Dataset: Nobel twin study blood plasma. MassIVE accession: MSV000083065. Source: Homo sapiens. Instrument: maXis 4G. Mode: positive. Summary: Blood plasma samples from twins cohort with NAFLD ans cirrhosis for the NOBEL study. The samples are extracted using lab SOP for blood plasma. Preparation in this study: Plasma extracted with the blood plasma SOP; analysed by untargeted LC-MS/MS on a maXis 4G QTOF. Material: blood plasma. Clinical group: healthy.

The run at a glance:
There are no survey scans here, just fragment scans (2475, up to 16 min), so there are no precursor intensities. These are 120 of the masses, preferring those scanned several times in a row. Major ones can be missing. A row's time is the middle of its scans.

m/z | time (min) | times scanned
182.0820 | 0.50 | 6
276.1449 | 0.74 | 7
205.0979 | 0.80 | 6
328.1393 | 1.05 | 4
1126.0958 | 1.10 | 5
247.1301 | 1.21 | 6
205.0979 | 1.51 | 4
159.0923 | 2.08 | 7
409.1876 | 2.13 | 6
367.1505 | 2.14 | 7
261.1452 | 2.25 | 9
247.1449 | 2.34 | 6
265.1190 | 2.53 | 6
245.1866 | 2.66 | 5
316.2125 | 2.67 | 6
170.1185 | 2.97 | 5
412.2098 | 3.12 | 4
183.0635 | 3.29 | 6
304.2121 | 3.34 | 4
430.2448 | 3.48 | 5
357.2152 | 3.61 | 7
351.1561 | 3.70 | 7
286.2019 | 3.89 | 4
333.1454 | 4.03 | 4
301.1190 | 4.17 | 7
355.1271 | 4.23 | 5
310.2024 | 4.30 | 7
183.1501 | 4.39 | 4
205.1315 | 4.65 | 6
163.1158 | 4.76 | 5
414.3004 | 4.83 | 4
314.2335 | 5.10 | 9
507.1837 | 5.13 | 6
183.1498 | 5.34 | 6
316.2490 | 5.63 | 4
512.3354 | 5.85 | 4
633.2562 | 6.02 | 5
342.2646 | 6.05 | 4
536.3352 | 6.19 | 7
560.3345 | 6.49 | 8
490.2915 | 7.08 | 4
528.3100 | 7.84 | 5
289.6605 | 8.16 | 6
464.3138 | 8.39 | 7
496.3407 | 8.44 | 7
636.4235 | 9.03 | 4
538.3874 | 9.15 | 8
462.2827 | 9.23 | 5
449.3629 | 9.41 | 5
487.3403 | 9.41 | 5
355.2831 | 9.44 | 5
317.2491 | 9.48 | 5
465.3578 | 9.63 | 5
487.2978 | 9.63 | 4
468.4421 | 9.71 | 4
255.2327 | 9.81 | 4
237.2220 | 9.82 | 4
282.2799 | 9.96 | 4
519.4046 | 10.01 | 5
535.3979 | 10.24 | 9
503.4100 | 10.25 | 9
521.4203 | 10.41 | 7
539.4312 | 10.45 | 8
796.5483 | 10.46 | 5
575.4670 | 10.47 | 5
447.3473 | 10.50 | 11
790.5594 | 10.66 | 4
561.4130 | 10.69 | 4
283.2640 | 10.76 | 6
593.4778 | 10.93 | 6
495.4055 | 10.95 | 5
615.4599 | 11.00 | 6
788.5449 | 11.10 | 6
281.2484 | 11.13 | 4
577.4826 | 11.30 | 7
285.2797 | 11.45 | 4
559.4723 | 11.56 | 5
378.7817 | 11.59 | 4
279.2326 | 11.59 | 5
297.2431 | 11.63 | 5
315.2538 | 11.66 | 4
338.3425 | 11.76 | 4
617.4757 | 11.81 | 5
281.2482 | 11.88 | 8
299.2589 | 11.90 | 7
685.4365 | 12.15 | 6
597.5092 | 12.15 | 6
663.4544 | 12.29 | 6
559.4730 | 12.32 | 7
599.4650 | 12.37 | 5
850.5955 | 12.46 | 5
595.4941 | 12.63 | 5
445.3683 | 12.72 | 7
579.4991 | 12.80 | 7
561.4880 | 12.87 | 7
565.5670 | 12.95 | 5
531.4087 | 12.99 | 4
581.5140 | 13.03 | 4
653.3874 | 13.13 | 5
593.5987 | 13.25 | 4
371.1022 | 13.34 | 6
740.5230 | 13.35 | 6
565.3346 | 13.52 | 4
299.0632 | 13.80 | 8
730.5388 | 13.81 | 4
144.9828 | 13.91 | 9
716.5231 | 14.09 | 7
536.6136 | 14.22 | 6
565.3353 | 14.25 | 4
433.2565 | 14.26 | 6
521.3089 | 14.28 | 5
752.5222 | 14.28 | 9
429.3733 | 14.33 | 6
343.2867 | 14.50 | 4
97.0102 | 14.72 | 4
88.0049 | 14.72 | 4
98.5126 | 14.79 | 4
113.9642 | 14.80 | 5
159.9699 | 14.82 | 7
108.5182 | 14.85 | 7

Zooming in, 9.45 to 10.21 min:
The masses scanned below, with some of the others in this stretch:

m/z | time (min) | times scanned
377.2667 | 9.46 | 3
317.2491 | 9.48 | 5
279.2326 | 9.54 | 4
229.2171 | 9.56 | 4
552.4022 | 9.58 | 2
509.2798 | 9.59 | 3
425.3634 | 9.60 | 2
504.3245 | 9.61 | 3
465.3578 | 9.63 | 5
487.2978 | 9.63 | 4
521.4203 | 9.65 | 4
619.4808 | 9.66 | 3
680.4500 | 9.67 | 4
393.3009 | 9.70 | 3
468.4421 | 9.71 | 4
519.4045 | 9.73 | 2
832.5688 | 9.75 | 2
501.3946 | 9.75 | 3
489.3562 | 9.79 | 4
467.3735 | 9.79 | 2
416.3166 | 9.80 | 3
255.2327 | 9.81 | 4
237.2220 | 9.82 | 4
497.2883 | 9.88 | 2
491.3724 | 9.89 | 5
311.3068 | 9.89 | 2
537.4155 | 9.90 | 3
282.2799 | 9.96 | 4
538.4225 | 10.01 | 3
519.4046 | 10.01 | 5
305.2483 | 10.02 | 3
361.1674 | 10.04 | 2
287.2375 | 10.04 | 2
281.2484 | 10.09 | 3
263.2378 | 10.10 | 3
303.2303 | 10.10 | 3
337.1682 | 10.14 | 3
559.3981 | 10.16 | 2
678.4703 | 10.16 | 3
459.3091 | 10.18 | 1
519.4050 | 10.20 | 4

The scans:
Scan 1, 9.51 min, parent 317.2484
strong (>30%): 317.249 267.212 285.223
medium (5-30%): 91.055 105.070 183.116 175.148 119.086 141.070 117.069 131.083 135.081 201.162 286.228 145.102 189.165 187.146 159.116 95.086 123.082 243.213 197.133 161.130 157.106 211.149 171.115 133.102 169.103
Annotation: The ion is C21H33O2+.

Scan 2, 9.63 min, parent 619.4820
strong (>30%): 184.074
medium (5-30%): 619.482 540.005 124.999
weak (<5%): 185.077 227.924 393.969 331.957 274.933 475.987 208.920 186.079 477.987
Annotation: [M+H]+ of SM 28:1;O2, C33H67N2O6P (rule-based lipid annotation).

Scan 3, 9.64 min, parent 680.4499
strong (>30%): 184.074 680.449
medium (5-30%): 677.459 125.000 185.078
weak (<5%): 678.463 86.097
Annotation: The ion is C34H67NO10P+. Likely class: Glycerophospholipids.

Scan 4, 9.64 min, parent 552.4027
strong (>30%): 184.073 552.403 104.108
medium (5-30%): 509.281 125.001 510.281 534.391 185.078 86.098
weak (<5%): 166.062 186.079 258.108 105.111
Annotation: [M+H]+ of LPC 20:0, C28H58NO7P (rule-based lipid annotation).

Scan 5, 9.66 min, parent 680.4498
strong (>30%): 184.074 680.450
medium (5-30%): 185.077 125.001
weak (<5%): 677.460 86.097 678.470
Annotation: The ion is C34H67NO10P+. Likely class: Glycerophospholipids.

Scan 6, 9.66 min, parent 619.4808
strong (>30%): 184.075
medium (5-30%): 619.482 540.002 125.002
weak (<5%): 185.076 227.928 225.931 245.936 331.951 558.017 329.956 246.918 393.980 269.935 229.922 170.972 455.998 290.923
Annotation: [M+H]+ of SM 28:1;O2, C33H67N2O6P (rule-based lipid annotation).

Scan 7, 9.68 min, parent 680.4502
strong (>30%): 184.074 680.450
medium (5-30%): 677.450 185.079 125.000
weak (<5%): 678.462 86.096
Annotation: The ion is C34H67NO10P+. Likely class: Glycerophospholipids.

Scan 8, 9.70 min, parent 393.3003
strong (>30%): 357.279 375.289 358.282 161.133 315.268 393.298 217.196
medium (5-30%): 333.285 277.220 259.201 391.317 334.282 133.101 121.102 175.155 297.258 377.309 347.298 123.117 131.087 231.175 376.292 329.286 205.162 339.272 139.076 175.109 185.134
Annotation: The ion is C24H41O4+.
Candidates for C24H40O4 [M+H]+, with the chance of each:
  Hyodeoxycholic acid, CC(CCC(=O)O)C1CCC2C3CC(O)C4CC(O)CCC4(C)C3CCC12C (0.07)
  ChenoDeoxyCholic acid, CC(CCC(=O)O)C1CCC2C3C(O)CC4CC(O)CCC4(C)C3CCC12C (0.05)
  Deoxycholic acid, CC(CCC(=O)O)C1CCC2C3CCC4CC(O)CCC4(C)C3CC(O)C12C (0.05)
  not listed (0.83)

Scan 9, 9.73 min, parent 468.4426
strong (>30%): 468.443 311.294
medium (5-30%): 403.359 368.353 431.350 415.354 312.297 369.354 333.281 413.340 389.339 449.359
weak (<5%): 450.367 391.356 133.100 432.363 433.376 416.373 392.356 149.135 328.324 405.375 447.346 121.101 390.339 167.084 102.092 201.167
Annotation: Best ion formula, uncertain: C29H58NO3+.

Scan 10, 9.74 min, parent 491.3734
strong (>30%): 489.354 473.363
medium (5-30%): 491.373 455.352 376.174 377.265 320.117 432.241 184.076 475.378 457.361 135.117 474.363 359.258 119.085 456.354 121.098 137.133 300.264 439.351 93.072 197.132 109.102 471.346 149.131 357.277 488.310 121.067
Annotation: Losses from the precursor: H2O to 473.363, 2 H2O to 455.352. The ion is C30H51O5+.

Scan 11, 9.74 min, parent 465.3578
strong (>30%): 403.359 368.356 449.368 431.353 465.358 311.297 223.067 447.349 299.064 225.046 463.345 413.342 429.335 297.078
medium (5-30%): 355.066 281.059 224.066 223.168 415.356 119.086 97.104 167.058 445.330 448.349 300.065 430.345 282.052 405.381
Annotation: Losses from the precursor: H2O to 447.349. Best ion formula, uncertain: C28H49O5+. Some main peaks are unassigned, so the spectrum may be mixed.

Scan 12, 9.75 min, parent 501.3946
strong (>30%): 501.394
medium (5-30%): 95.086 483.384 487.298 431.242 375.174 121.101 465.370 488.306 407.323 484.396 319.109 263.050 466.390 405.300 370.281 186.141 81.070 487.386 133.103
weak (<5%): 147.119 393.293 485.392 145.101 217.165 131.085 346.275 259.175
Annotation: Losses from the precursor: H2O to 483.384. Best ion formula, uncertain: C32H53O4+.

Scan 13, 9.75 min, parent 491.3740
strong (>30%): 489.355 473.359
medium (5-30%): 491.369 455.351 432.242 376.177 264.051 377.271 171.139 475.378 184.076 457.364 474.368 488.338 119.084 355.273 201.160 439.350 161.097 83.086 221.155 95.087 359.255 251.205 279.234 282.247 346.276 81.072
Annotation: Best ion formula, uncertain: C30H51O5+.

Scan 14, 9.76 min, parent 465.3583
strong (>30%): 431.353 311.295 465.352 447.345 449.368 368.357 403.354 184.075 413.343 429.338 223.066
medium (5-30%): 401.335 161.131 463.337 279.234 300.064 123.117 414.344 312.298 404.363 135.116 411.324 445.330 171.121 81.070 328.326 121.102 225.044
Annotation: Losses from the precursor: 2 H2O to 429.338. Small ions: 123.117 C9H15+, 121.102 C9H13+, 81.070 C6H9+. No formula scored well. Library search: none.

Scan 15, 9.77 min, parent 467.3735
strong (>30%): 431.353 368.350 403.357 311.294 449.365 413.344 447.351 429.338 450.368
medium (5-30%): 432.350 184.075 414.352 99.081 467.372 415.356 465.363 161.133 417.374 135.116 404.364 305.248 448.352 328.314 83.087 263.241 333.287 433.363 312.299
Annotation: Losses from the precursor: H2O to 449.365, 2 H2O to 431.353, 3 H2O to 413.344, CH2O2 + H2O to 403.357. Best ion formula, uncertain: C28H51O5+.

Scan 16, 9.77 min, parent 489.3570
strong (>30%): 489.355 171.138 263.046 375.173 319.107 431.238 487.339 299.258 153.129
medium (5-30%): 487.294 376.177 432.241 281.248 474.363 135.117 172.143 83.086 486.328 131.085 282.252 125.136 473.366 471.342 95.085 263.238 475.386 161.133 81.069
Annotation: Small ions: 161.133 C12H17+, 153.129 C10H17O+, 135.117 C10H15+, 131.085 C10H11+, 83.086 C6H11+. No formula scored well. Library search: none.

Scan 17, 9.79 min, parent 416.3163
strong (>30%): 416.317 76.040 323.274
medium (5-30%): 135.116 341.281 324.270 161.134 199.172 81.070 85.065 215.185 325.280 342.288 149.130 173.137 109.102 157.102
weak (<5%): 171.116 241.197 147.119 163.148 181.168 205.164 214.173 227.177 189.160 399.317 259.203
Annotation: [M+H-H2O]+ of C26H43NO4: Glycolithocholic acid, CC(CCC(=O)NCC(=O)O)C1CCC2C3CCC4CC(O)CCC4(C)C3CCC12C, or an isomer much like it. Likely class: Steroids and steroid derivatives.
Candidates for C26H43NO4 [M+H-H2O]+, with the chance of each:
  Glycolithocholic acid, CC(CCC(=O)NCC(=O)O)C1CCC2C3CCC4CC(O)CCC4(C)C3CCC12C (0.39)
  not listed (0.61)

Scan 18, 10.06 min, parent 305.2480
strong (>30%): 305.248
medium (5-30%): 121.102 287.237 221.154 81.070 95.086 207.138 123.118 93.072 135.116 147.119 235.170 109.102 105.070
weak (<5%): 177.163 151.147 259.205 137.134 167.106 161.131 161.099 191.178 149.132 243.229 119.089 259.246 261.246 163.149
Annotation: The ion is C20H33O2+.

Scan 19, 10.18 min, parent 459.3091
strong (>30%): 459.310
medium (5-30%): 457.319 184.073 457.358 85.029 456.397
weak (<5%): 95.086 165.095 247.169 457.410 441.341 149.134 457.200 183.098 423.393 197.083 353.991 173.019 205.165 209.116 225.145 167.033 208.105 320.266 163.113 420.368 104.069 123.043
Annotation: Small ions: 163.113 C11H15O+, 149.134 C11H17+, 95.086 C7H11+, 85.029 C4H5O2+. No formula scored well. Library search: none.

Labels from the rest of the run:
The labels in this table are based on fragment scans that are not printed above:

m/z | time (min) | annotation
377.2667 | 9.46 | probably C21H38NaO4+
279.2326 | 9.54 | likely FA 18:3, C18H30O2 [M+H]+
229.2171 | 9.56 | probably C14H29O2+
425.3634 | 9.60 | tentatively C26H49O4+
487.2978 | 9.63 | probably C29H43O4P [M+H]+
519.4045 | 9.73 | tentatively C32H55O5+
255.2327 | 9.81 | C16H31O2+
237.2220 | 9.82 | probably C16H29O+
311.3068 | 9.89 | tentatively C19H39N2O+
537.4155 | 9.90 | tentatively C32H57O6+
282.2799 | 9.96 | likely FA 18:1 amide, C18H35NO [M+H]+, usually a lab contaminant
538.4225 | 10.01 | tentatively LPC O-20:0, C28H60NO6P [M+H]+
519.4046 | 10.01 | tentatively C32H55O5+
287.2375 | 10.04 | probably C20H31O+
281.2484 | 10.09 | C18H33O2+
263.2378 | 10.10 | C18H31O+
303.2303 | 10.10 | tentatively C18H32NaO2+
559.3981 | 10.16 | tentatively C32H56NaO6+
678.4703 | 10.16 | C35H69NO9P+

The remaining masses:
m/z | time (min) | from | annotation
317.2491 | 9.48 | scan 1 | C21H33O2+
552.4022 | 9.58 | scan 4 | LPC 20:0, C28H58NO7P [M+H]+
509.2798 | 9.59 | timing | probably [M+Na]+ of the molecule that gives 487.2978 (C29H43O4P)
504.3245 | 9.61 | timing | probably [M+NH4]+ of the molecule that gives 487.2978 (C29H43O4P)
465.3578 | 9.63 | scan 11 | tentatively C28H49O5+ (the spectrum may be mixed)
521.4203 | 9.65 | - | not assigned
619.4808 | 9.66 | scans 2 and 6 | SM 28:1;O2, C33H67N2O6P [M+H]+
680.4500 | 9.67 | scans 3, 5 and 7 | C34H67NO10P+
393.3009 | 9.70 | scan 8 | C24H41O4+
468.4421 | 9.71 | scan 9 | tentatively C29H58NO3+
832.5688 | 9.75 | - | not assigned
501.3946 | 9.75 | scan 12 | tentatively C32H53O4+
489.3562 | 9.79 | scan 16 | not assigned
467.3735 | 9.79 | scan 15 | tentatively C28H51O5+
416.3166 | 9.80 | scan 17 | Glycolithocholic acid or an isomer, C26H43NO4 [M+H-H2O]+
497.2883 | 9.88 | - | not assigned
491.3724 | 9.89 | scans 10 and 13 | probably C30H51O5+
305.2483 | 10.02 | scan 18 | C20H33O2+
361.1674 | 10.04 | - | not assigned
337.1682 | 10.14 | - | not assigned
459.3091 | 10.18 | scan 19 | not assigned
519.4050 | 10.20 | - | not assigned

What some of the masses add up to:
- At 9.63 min, 3 masses probably come from one molecule, C29H43O4P: 487.2978 [M+H]+, 509.2798 [M+Na]+ and 504.3245 [M+NH4]+.